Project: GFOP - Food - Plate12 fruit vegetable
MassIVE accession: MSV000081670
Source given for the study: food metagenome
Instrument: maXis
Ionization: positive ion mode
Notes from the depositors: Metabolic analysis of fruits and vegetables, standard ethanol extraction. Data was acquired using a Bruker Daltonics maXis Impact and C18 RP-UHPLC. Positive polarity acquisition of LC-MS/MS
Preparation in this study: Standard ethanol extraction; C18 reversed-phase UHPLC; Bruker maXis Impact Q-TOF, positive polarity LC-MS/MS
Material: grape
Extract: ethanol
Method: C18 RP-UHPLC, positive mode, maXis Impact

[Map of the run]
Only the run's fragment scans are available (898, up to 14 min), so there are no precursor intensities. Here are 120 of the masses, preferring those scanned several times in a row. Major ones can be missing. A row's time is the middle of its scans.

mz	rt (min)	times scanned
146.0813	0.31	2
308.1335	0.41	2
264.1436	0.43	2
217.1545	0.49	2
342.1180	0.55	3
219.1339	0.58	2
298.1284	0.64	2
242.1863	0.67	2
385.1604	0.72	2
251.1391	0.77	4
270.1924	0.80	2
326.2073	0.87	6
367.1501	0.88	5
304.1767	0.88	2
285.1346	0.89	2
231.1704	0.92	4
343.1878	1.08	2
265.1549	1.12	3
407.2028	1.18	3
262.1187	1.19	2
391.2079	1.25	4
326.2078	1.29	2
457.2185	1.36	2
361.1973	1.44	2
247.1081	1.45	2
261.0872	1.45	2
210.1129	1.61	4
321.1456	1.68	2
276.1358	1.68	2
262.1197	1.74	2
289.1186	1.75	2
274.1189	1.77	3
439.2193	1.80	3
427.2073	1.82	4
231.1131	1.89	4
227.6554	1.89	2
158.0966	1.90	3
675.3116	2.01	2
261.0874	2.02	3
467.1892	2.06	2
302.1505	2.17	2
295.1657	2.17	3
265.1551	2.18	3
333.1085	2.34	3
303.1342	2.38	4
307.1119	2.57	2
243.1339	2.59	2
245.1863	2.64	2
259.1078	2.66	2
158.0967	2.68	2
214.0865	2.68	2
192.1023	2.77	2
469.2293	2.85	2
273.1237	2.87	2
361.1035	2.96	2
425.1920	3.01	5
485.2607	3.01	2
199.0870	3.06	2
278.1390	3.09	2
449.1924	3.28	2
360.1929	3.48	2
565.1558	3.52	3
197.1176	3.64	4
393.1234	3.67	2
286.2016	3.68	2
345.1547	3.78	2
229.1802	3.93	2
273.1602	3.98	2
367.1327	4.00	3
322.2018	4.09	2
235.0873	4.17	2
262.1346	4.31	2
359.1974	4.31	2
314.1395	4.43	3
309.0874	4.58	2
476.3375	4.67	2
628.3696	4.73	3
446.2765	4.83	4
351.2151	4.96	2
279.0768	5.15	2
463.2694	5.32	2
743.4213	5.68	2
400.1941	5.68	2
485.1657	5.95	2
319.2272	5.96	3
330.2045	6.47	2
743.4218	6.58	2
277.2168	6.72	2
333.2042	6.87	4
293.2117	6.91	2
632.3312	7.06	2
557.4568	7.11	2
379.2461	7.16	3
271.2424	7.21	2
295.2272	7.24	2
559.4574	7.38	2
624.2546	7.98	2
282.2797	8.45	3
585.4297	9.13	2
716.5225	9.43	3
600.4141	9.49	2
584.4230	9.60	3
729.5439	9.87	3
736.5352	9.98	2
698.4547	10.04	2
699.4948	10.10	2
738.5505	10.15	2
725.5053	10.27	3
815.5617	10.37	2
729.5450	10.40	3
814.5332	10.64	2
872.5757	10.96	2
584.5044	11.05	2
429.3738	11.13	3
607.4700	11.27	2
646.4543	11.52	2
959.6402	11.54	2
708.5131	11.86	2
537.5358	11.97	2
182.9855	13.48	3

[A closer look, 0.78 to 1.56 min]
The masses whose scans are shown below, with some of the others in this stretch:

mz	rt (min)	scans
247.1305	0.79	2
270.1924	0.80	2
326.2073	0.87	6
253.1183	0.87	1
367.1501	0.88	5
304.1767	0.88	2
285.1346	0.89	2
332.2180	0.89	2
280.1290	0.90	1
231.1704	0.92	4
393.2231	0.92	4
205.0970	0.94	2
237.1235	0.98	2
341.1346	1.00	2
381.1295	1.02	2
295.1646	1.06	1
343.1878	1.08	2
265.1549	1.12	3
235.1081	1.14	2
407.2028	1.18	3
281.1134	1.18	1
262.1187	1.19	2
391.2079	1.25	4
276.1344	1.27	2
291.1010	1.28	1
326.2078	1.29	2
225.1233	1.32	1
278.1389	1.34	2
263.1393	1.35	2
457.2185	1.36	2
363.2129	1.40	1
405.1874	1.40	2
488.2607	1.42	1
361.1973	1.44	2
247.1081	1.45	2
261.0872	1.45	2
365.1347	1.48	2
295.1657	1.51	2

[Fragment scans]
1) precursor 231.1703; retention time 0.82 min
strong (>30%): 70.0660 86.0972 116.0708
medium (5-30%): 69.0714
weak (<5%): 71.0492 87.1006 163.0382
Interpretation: Tentatively H-Ile-Val-OH, CCC(C)C(N)C(=O)NC(C(=O)O)C(C)C or a related isomer (C11H22N2O3, [M+H]+). Likely class: Carboxylic acids and derivatives.
Peak assignments: 70.0660 C4H8N+ loss of C7H15NO3; 86.0972 C5H12N+ loss of C6H11NO3; 116.0708 C5H10NO2+ loss of C6H13NO
Ranked candidates for C11H22N2O3 [M+H]+: H-Ile-Val-OH, CCC(C)C(N)C(=O)NC(C(=O)O)C(C)C (0.11); Leucylvaline, CC(C)CC(N)C(=O)NC(C(=O)O)C(C)C (0.09); other (0.80)

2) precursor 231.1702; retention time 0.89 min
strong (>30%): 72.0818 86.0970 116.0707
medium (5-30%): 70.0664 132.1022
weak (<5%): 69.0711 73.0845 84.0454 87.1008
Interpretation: Tentatively H-Ile-Val-OH, CCC(C)C(N)C(=O)NC(C(=O)O)C(C)C or a related isomer (C11H22N2O3, [M+H]+). Likely class: Carboxylic acids and derivatives. A better scan would help confirm this.
Peak assignments: 72.0818 C4H10N+ loss of C7H13NO3; 86.0970 C5H12N+ loss of C6H11NO3; 116.0707 C5H10NO2+ loss of C6H13NO; 132.1022 C6H14NO2+ loss of C5H9NO
Ranked candidates for C11H22N2O3 [M+H]+: H-Ile-Val-OH, CCC(C)C(N)C(=O)NC(C(=O)O)C(C)C (0.10); Leucylvaline, CC(C)CC(N)C(=O)NC(C(=O)O)C(C)C (0.08); other (0.82)

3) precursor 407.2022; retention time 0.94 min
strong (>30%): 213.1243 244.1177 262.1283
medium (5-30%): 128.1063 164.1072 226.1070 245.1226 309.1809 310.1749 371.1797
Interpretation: Candidate ion formulas, none certain: C17H31N2O9+, score 0.47. Fragments with one fitting formula: 164.1072 C10H14NO+.

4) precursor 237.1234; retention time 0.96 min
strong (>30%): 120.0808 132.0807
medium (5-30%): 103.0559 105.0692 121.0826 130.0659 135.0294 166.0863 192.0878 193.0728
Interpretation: Likely formula C12H16N2O3 ([M+H]+, ion C12H17N2O3+).
Peak assignments: 105.0692 C8H9+ loss of C4H8N2O3; 120.0808 C8H10N+ loss of C4H7NO3; 130.0659 C9H8N+ loss of C3H9NO3; 132.0807 C9H10N+ loss of C3H7NO3; 166.0863 C9H12NO2+ loss of C3H5NO

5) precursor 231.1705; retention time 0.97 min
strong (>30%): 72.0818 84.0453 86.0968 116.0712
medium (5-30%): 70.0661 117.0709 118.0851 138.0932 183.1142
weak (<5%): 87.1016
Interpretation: Likely formula C11H22N2O3 ([M+H]+, ion C11H23N2O3+). Likely class: Carboxylic acids and derivatives. A better scan would help confirm this.
Peak assignments: 70.0661 C4H8N+ loss of C7H15NO3; 72.0818 C4H10N+ loss of C7H13NO3; 84.0453 C4H6NO+ loss of C7H17NO2; 86.0968 C5H12N+ loss of C6H11NO3; 116.0712 C5H10NO2+ loss of C6H13NO; 117.0709 C9H9+

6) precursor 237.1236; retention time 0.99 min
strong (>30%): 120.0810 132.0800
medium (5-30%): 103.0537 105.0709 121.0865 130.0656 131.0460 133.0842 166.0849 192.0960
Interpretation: Likely formula C12H16N2O3 ([M+H]+, ion C12H17N2O3+). A better scan would help confirm this.
Peak assignments: 103.0537 C8H7+ loss of C4H10N2O3; 105.0709 C8H9+ loss of C4H8N2O3; 120.0810 C8H10N+ loss of C4H7NO3; 130.0656 C9H8N+ loss of C3H9NO3; 131.0460 C4H7N2O3+ loss of C8H10

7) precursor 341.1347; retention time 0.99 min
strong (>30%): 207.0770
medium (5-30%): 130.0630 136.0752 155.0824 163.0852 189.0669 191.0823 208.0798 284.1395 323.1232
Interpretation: Likely formula C15H20N2O7 ([M+H]+, ion C15H21N2O7+).
Peak assignments: 136.0752 C8H10NO+; 155.0824 C7H11N2O2+ loss of C8H10O5; 189.0669 C10H9N2O2+ loss of C5H12O5; 191.0823 C10H11N2O2+ loss of C5H10O5; 207.0770 C10H11N2O3+ loss of C5H10O4; 323.1232 C15H19N2O6+ loss of H2O
Ranked candidates for C15H20N2O7 [M+H]+: Cc1cc2[nH]c(=O)c(=O)n(CC(O)C(O)C(O)CO)c2cc1CO (in silico) (0.14); other (0.86)

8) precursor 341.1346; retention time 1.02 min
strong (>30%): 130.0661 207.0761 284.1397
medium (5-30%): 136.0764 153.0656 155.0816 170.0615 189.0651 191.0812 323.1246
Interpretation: Likely formula C15H20N2O7 ([M+H]+, ion C15H21N2O7+).
Peak assignments: 130.0661 C9H8N+; 136.0764 C8H10NO+; 153.0656 C7H9N2O2+ loss of C8H12O5; 155.0816 C7H11N2O2+ loss of C8H10O5; 191.0812 C10H11N2O2+ loss of C5H10O5; 207.0761 C10H11N2O3+ loss of C5H10O4; 323.1246 C15H19N2O6+ loss of H2O
Ranked candidates for C15H20N2O7 [M+H]+: Cc1cc2[nH]c(=O)c(=O)n(CC(O)C(O)C(O)CO)c2cc1CO (in silico) (0.14); other (0.86)

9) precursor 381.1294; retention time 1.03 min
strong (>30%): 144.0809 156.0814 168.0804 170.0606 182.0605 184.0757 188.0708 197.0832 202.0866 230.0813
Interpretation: C17H21N2O8+ fits the precursor's mass; [M+H]+ of C17H20N2O8. Structure not assigned.
Peak assignments: 144.0809 C10H10N+; 156.0814 C11H10N+; 168.0804 C12H10N+; 170.0606 C11H8NO+; 182.0605 C12H8NO+ loss of C5H13NO7; 184.0757 C12H10NO+ loss of C5H11NO7; 188.0708 C11H10NO2+ loss of C6H11NO6; 197.0832 C13H11NO+•; 202.0866 C12H12NO2+ loss of C5H9NO6; 230.0813 C13H12NO3+ loss of C4H9NO5

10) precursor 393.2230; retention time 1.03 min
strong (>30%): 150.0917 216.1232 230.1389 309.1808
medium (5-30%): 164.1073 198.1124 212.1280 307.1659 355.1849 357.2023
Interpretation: Likely formula C17H32N2O8 ([M+H]+, ion C17H33N2O8+). Likely class: Carboxylic acids and derivatives.
Peak assignments: 150.0917 C9H12NO+; 164.1073 C10H14NO+; 198.1124 C10H16NO3+ loss of C7H17NO5; 212.1280 C11H18NO3+ loss of C6H15NO5; 216.1232 C10H18NO4+ loss of C7H15NO4; 230.1389 C11H20NO4+ loss of C6H13NO4; 307.1659 C16H23N2O4+; 309.1808 C16H25N2O4+; 357.2023 C17H29N2O6+ loss of 2 H2O

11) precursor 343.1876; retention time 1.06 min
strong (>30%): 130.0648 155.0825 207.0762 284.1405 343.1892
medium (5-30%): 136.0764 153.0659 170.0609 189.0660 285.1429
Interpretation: Tentatively NC(N)=NCCCC1NC(=O)C(Cc2c[nH]c3ccccc23)NC1=O or a related isomer (C17H22N6O2, [M+H]+). Likely class: Indoles and derivatives.
Peak assignments: 130.0648 C9H8N+; 136.0764 C8H10NO+; 153.0659 C7H9N2O2+ loss of C10H14N4; 155.0825 C7H11N2O2+ loss of C10H12N4; 170.0609 C11H8NO+ loss of C6H15N5O; 189.0660 C10H9N2O2+ loss of C7H14N4; 207.0762 C8H9N5O2+•; 284.1405 C16H18N3O2+ loss of CH5N3; 343.1892 C17H23N6O2+ precursor

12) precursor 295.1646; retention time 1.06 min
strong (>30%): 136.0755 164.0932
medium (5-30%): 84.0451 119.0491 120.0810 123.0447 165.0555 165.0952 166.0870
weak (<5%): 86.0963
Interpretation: The ion is C15H23N2O4+.

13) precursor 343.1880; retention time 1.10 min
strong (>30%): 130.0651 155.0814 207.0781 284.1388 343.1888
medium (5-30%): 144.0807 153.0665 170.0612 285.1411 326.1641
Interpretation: Tentatively NC(N)=NCCCC1NC(=O)C(Cc2c[nH]c3ccccc23)NC1=O or a related isomer (C17H22N6O2, [M+H]+). Likely class: Indoles and derivatives.
Peak assignments: 130.0651 C9H8N+; 144.0807 C10H10N+ loss of C7H13N5O2; 153.0665 C7H9N2O2+ loss of C10H14N4; 155.0814 C7H11N2O2+ loss of C10H12N4; 170.0612 C11H8NO+ loss of C6H15N5O; 343.1888 C17H23N6O2+ precursor

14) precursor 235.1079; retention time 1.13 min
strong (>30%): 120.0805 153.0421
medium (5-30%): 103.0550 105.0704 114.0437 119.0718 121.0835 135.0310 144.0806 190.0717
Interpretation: Likely formula C12H14N2O3 ([M+H]+, ion C12H15N2O3+). Likely class: Carboxylic acids and derivatives.
Peak assignments: 103.0550 C8H7+ loss of C4H8N2O3; 105.0704 C8H9+ loss of C4H6N2O3; 120.0805 C8H10N+ loss of C4H5NO3; 135.0310 C7H5NO2+•; 144.0806 C10H10N+ loss of C2H5NO3; 153.0421 C7H7NO3+•
Ranked candidates for C12H14N2O3 [M+H]+: CYCLO(-PHE-SER), O=C1NC(Cc2ccccc2)C(=O)NC1CO (0.43); 6-benzyl-3-hydroxy-3-methylpiperazine-2,5-dione, CC1(O)NC(=O)C(Cc2ccccc2)NC1=O (0.06); NC(CO)C1=NC(Cc2ccccc2)C(=O)O1 (in silico) (0.03); other (0.48)

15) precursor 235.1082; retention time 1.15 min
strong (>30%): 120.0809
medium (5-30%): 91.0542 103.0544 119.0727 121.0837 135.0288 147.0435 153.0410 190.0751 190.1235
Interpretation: Ion formula probably C12H15N2O3+. This spectrum alone may not be enough to confirm it.
Peak assignments: 91.0542 C7H7+ loss of C5H8N2O3; 103.0544 C8H7+ loss of C4H8N2O3; 120.0809 C8H10N+ loss of C4H5NO3; 147.0435 C9H7O2+ loss of C3H8N2O
Ranked candidates for C12H14N2O3 [M+H]+: CYCLO(-PHE-SER), O=C1NC(Cc2ccccc2)C(=O)NC1CO (0.27); 6-benzyl-3-hydroxy-3-methylpiperazine-2,5-dione, CC1(O)NC(=O)C(Cc2ccccc2)NC1=O (0.04); other (0.69)

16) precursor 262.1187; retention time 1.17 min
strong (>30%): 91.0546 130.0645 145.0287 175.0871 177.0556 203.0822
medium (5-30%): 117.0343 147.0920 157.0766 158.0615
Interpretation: The ion is C13H16N3O3+.
Peak assignments: 91.0546 C7H7+ loss of C6H9N3O3; 117.0343 C8H5O+ loss of C5H11N3O2; 130.0645 C9H8N+ loss of C4H8N2O3; 145.0287 C9H5O2+ loss of C4H11N3O; 147.0920 C9H11N2+ loss of C4H5NO3; 157.0766 C10H9N2+ loss of C3H7NO3; 175.0871 C10H11N2O+ loss of C3H5NO2; 177.0556 C10H9O3+ loss of C3H7N3; 203.0822 C11H11N2O2+ loss of C2H5NO
Ranked candidates for C13H12N2O3 [M+NH4]+: 1-acetyl-3-benzylidenepiperazine-2,5-dione, CC(=O)N1CC(=O)NC(=Cc2ccccc2)C1=O (0.15); other (0.85)

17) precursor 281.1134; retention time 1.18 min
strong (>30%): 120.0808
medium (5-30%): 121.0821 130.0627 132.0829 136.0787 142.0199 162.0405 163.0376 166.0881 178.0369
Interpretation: Ion formula probably C13H17N2O5+. This spectrum alone may not be enough to confirm it.
Peak assignments: 120.0808 C8H10N+ loss of C5H7NO5; 162.0405 C5H8NO5+ loss of C8H9N
Ranked candidates for C13H16N2O5 [M+H]+: beta-aspartyl-phenylalanine, NC(CC(=O)NC(Cc1ccccc1)C(=O)O)C(=O)O (0.07); Asp-Phe, NC(CC(=O)O)C(=O)NC(Cc1ccccc1)C(=O)O (0.05); other (0.88)

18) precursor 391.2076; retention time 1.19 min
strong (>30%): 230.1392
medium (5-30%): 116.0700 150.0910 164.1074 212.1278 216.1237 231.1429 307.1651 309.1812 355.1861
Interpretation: Likely formula C17H30N2O8 ([M+H]+, ion C17H31N2O8+). Likely class: Carboxylic acids and derivatives.
Peak assignments: 116.0700 C5H10NO2+; 150.0910 C9H12NO+; 164.1074 C10H14NO+; 212.1278 C11H18NO3+ loss of C6H13NO5; 216.1237 C10H18NO4+ loss of C7H13NO4; 230.1392 C11H20NO4+ loss of C6H11NO4; 307.1651 C16H23N2O4+; 309.1812 C16H25N2O4+; 355.1861 C17H27N2O6+ loss of 2 H2O
Ranked candidates for C17H30N2O8 [M+H]+: CC(C)CC(NCC(=O)C(O)C(O)C(O)CO)C(=O)N1CCCC1C(=O)O (in silico) (0.17); CCC(C)C(NCC(=O)C(O)C(O)C(O)CO)C(=O)N1CCCC1C(=O)O (in silico) (0.03); other (0.80)

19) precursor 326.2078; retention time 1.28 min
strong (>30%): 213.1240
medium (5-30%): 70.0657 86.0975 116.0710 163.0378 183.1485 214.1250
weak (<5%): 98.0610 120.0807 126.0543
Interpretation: Tentatively Ile-Pro-Pro, CCC(C)C(N)C(=O)N1CCCC1C(=O)N1CCCC1C(=O)O or a related isomer (C16H27N3O4, [M+H]+). Likely class: Polypeptides.
Peak assignments: 70.0657 C4H8N+; 86.0975 C5H12N+; 98.0610 C5H8NO+; 116.0710 C5H10NO2+; 213.1240 C10H17N2O3+ loss of C6H11NO
Ranked candidates for C16H27N3O4 [M+H]+: Ile-Pro-Pro, CCC(C)C(N)C(=O)N1CCCC1C(=O)N1CCCC1C(=O)O (0.34); Leu-Pro-Pro, CC(C)CC(N)C(=O)N1CCCC1C(=O)N1CCCC1C(=O)O (0.30); other (0.36)

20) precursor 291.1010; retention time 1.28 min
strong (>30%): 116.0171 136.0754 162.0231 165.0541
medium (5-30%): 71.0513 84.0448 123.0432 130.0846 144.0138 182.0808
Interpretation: Tentatively CC=CSCC(NC(=O)CCC(N)C(=O)O)C(=O)O (C11H18N2O5S, [M+H]+). Likely class: Carboxylic acids and derivatives. A better scan would help confirm this.
Peak assignments: 84.0448 C4H6NO+; 116.0171 C4H6NOS+ loss of C7H13NO4; 136.0754 C8H10NO+ loss of C3H9NO4S; 162.0231 C5H8NO3S+ loss of C6H11NO2; 165.0541 C9H9O3+; 182.0808 C9H12NO3+ loss of C2H7NO2S
Ranked candidates for C11H18N2O5S [M+H]+: CC=CSCC(NC(=O)CCC(N)C(=O)O)C(=O)O (0.53); other (0.47)

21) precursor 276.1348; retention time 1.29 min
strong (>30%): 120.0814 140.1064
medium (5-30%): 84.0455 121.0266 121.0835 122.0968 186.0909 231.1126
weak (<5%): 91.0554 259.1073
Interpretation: The ion is C14H18N3O3+. Likely class: Carboxylic acids and derivatives. A better scan would help confirm this.
Peak assignments: 84.0455 C4H6NO+ loss of C10H12N2O2; 120.0814 C8H10N+ loss of C6H8N2O3; 122.0968 C8H12N+ loss of C6H6N2O3; 140.1064 C8H14NO+ loss of C6H4N2O2; 186.0909 C12H12NO+ loss of C2H6N2O2; 231.1126 C13H15N2O2+ loss of CH3NO

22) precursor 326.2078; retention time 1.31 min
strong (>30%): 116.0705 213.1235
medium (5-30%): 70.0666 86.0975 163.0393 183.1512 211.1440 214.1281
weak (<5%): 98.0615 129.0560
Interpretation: Tentatively Ile-Pro-Pro, CCC(C)C(N)C(=O)N1CCCC1C(=O)N1CCCC1C(=O)O or a related isomer (C16H27N3O4, [M+H]+). Likely class: Polypeptides.
Peak assignments: 86.0975 C5H12N+; 116.0705 C5H10NO2+; 163.0393 C9H7O3+; 211.1440 C11H19N2O2+ loss of C5H9NO2; 213.1235 C10H17N2O3+ loss of C6H11NO
Ranked candidates for C16H27N3O4 [M+H]+: Ile-Pro-Pro, CCC(C)C(N)C(=O)N1CCCC1C(=O)N1CCCC1C(=O)O (0.34); Leu-Pro-Pro, CC(C)CC(N)C(=O)N1CCCC1C(=O)N1CCCC1C(=O)O (0.30); other (0.36)

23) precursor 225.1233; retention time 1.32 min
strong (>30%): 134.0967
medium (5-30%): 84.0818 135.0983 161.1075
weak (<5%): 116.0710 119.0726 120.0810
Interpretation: Ion formula probably C11H17N2O3+.
Peak assignments: 84.0818 C5H10N+ loss of C6H7NO3; 116.0710 C5H10NO2+ loss of C6H7NO; 134.0967 C9H12N+ loss of C2H5NO3; 161.1075 C10H13N2+ loss of CH2O2 + H2O

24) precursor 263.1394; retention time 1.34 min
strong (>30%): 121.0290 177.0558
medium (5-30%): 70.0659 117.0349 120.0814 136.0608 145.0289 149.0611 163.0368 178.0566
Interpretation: Likely formula C14H18N2O3 ([M+H]+, ion C14H19N2O3+).
Peak assignments: 70.0659 C4H8N+ loss of C10H11NO3; 120.0814 C8H10N+ loss of C6H9NO3; 121.0290 C7H5O2+ loss of C7H14N2O; 145.0289 C9H5O2+ loss of C5H14N2O; 177.0558 C10H9O3+ loss of C4H10N2
Ranked candidates for C14H18N2O3 [M+H]+: COc1ccc(C=CC(=O)N2CCNCC2)cc1O (0.19); other (0.81)

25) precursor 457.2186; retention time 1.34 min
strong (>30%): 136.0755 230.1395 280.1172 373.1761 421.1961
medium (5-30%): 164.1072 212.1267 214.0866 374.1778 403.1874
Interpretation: Precursor loses 3 H2O to 403.1874. Fragments with one fitting formula: 164.1072 C10H14NO+.

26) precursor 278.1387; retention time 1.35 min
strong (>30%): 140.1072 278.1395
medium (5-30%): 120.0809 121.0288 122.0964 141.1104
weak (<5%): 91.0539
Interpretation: The ion is C15H20NO4+. Likely class: Benzene and substituted derivatives.
Peak assignments: 120.0809 C8H10N+ loss of C7H10O4; 121.0288 C7H5O2+ loss of C8H15NO2; 122.0964 C8H12N+ loss of C7H8O4; 140.1072 C8H14NO+ loss of C7H6O3; 278.1395 C15H20NO4+ precursor

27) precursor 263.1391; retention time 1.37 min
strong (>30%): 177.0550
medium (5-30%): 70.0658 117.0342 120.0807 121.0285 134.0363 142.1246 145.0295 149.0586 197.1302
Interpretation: Likely formula C14H18N2O3 ([M+H]+, ion C14H19N2O3+).
Peak assignments: 70.0658 C4H8N+ loss of C10H11NO3; 117.0342 C8H5O+ loss of C6H14N2O2; 120.0807 C8H10N+ loss of C6H9NO3; 121.0285 C7H5O2+ loss of C7H14N2O; 145.0295 C9H5O2+ loss of C5H14N2O; 177.0550 C10H9O3+ loss of C4H10N2
Ranked candidates for C14H18N2O3 [M+H]+: COc1ccc(C=CC(=O)N2CCNCC2)cc1O (0.19); other (0.81)

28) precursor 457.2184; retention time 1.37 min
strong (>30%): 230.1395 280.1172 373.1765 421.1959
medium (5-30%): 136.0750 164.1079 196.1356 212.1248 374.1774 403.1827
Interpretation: Fragments with one fitting formula: 164.1079 C10H14NO+.

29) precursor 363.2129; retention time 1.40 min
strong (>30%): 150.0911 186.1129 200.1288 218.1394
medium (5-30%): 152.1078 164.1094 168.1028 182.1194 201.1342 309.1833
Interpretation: Likely formula C16H30N2O7 ([M+H]+, ion C16H31N2O7+).
Peak assignments: 150.0911 C9H12NO+; 152.1078 C9H14NO+; 168.1028 C9H14NO2+ loss of C7H17NO5; 186.1129 C9H16NO3+ loss of C7H15NO4; 200.1288 C10H18NO3+ loss of C6H13NO4; 218.1394 C10H20NO4+ loss of C6H11NO3

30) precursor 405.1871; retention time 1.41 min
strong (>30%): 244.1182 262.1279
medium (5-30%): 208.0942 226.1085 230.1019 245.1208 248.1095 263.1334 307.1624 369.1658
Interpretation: Likely formula C17H28N2O9 ([M+H]+, ion C17H29N2O9+). Likely class: Carboxylic acids and derivatives.
Peak assignments: 226.1085 C11H16NO4+ loss of C6H13NO5; 230.1019 C10H16NO5+ loss of C7H13NO4; 244.1182 C11H18NO5+ loss of C6H11NO4; 369.1658 C17H25N2O7+ loss of 2 H2O

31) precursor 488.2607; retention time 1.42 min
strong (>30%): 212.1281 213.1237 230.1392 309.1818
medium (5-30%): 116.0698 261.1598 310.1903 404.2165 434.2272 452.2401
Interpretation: Likely formula C22H37N3O9 ([M+H]+, ion C22H38N3O9+).
Peak assignments: 212.1281 C11H18NO3+; 213.1237 C10H17N2O3+; 230.1392 C11H20NO4+; 261.1598 C15H21N2O2+; 309.1818 C16H25N2O4+ loss of C6H13NO5; 310.1903 C16H26N2O4+•; 404.2165 C18H32N2O8+•; 434.2272 C19H34N2O9+•; 452.2401 C22H34N3O7+ loss of 2 H2O
Ranked candidates for C22H37N3O9 [M+H]+: CC(C)CC(NCC(=O)C(O)C(O)C(O)CO)C(=O)N1CCCC1C(=O)N1CCCC1C(=O)O (in silico) (0.09); CCC(C)C(NCC(=O)C(O)C(O)C(O)CO)C(=O)N1CCCC1C(=O)N1CCCC1C(=O)O (in silico) (0.05); other (0.86)

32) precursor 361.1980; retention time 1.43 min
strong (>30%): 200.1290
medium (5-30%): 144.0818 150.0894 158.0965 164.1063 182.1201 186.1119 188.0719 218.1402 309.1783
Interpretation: The ion is C16H29N2O7+.
Peak assignments: 144.0818 C10H10N+; 158.0965 C11H12N+; 186.1119 C9H16NO3+ loss of C7H13NO4; 188.0719 C11H10NO2+; 200.1290 C10H18NO3+ loss of C6H11NO4

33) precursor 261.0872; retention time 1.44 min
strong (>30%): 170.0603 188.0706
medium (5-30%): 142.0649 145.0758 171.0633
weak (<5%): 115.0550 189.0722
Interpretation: Tentatively O=C(O)C1Cc2c([nH]c3ccccc23)C(C(=O)O)N1 (C13H12N2O4, [M+H]+).
Peak assignments: 115.0550 C9H7+ loss of C4H6N2O4; 142.0649 C10H8N+ loss of C3H5NO4; 145.0758 C9H9N2+ loss of C4H4O4; 170.0603 C11H8NO+ loss of C2H5NO3; 188.0706 C11H10NO2+ loss of C2H3NO2
Ranked candidates for C13H12N2O4 [M+H]+: O=C(O)C1Cc2c([nH]c3ccccc23)C(C(=O)O)N1 (0.59); other (0.41)

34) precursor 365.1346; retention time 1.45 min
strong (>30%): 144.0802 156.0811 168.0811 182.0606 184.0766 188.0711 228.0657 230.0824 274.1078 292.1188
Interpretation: Fragments with one fitting formula: 156.0811 C11H10N+.

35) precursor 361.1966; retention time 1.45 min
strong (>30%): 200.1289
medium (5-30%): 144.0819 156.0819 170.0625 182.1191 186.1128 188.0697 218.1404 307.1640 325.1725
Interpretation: The ion is C16H29N2O7+. A better scan would help confirm this.
Peak assignments: 144.0819 C10H10N+; 156.0819 C11H10N+; 186.1128 C9H16NO3+ loss of C7H13NO4; 200.1289 C10H18NO3+ loss of C6H11NO4

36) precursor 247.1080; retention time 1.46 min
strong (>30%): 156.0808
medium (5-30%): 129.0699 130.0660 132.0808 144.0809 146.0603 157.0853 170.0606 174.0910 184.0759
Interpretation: Likely formula C13H14N2O3 ([M+H]+, ion C13H15N2O3+).
Peak assignments: 129.0699 C10H9+ loss of C3H6N2O3; 130.0660 C9H8N+ loss of C4H7NO3; 132.0808 C9H10N+ loss of C4H5NO3; 144.0809 C10H10N+ loss of C3H5NO3; 146.0603 C9H8NO+ loss of C4H7NO2; 156.0808 C11H10N+ loss of C2H5NO3; 170.0606 C11H8NO+ loss of C2H7NO2; 174.0910 C11H12NO+ loss of C2H3NO2; 184.0759 C12H10NO+ loss of CH5NO2
Ranked candidates for C13H14N2O3 [M+H]+: O=C(O)C1Cc2c([nH]c3ccccc23)C(CO)N1 (0.38); 3-(2-acetyl-1H-indol-3-yl)-2-aminopropanoic acid, CC(=O)c1[nH]c2ccccc2c1CC(N)C(=O)O (0.04); 3-(3-acetylindol-3-yl)-2-aminopropanoic acid, CC(=O)C1(CC(N)C(=O)O)C=Nc2ccccc21 (0.03); other (0.55)

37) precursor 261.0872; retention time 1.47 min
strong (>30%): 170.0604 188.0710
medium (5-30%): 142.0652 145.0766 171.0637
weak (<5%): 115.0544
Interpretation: Tentatively O=C(O)C1Cc2c([nH]c3ccccc23)C(C(=O)O)N1 (C13H12N2O4, [M+H]+).
Peak assignments: 115.0544 C9H7+ loss of C4H6N2O4; 142.0652 C10H8N+ loss of C3H5NO4; 145.0766 C9H9N2+ loss of C4H4O4; 170.0604 C11H8NO+ loss of C2H5NO3; 188.0710 C11H10NO2+ loss of C2H3NO2
Ranked candidates for C13H12N2O4 [M+H]+: O=C(O)C1Cc2c([nH]c3ccccc23)C(C(=O)O)N1 (0.59); other (0.41)

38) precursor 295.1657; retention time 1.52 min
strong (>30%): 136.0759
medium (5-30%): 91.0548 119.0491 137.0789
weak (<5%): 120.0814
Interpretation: H-Tyr-Leu-OH, CC(C)CC(NC(=O)C(N)Cc1ccc(O)cc1)C(=O)O or a close isomer (C15H22N2O4, [M+H]+). Likely class: Carboxylic acids and derivatives.
Peak assignments: 91.0548 C7H7+; 119.0491 C8H7O+ loss of C7H16N2O3; 120.0814 C8H10N+ loss of C7H13NO4; 136.0759 C8H10NO+ loss of C7H13NO3
Ranked candidates for C15H22N2O4 [M+H]+: H-Tyr-Leu-OH, CC(C)CC(NC(=O)C(N)Cc1ccc(O)cc1)C(=O)O (0.20); H-Tyr-Ile-OH, CCC(C)C(NC(=O)C(N)Cc1ccc(O)cc1)C(=O)O (0.09); other (0.71)

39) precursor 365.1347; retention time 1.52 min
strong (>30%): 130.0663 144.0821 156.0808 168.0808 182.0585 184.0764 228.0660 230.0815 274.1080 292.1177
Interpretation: Fragments with one fitting formula: 156.0808 C11H10N+.

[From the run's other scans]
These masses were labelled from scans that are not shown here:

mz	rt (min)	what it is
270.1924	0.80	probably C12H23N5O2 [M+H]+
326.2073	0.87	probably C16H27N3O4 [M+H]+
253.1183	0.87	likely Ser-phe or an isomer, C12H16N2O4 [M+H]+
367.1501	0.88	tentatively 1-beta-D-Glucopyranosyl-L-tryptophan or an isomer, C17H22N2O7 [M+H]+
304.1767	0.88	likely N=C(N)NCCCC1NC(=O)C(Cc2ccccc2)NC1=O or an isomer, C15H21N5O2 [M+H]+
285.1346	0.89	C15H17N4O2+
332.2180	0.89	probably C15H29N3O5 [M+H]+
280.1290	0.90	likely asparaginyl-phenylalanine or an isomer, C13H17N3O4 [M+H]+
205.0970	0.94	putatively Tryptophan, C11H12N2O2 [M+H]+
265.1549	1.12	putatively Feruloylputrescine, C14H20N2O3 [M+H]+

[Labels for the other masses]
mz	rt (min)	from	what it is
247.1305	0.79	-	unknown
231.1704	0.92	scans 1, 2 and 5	tentatively H-Ile-Val-OH or an isomer, C11H22N2O3 [M+H]+
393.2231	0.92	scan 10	probably C17H32N2O8 [M+H]+
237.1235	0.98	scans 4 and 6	probably C12H16N2O3 [M+H]+
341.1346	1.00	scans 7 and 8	probably C15H20N2O7 [M+H]+
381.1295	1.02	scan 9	probably C17H20N2O8 [M+H]+
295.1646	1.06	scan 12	probably C15H23N2O4+
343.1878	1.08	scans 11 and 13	tentatively NC(N)=NCCCC1NC(=O)C(Cc2c[nH]c3ccccc23)NC1=O or an isomer, C17H22N6O2 [M+H]+
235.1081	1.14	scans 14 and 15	probably C12H14N2O3 [M+H]+
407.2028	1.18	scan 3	unknown
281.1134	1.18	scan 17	tentatively C13H17N2O5+
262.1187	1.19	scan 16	C13H16N3O3+
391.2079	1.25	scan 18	probably C17H30N2O8 [M+H]+
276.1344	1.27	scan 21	probably C14H18N3O3+
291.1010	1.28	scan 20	tentatively CC=CSCC(NC(=O)CCC(N)C(=O)O)C(=O)O, C11H18N2O5S [M+H]+
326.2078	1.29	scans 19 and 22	tentatively Ile-Pro-Pro or an isomer, C16H27N3O4 [M+H]+
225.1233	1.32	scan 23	tentatively C11H17N2O3+
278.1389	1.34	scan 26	C15H20NO4+
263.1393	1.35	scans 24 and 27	probably C14H18N2O3 [M+H]+
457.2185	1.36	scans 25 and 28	unknown
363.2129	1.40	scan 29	probably C16H30N2O7 [M+H]+
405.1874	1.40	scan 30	probably C17H28N2O9 [M+H]+
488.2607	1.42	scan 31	probably C22H37N3O9 [M+H]+
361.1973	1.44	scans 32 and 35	C16H29N2O7+
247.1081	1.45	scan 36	probably C13H14N2O3 [M+H]+
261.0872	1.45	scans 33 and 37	tentatively O=C(O)C1Cc2c([nH]c3ccccc23)C(C(=O)O)N1, C13H12N2O4 [M+H]+
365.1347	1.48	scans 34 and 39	unknown
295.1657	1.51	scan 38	H-Tyr-Leu-OH or an isomer, C15H22N2O4 [M+H]+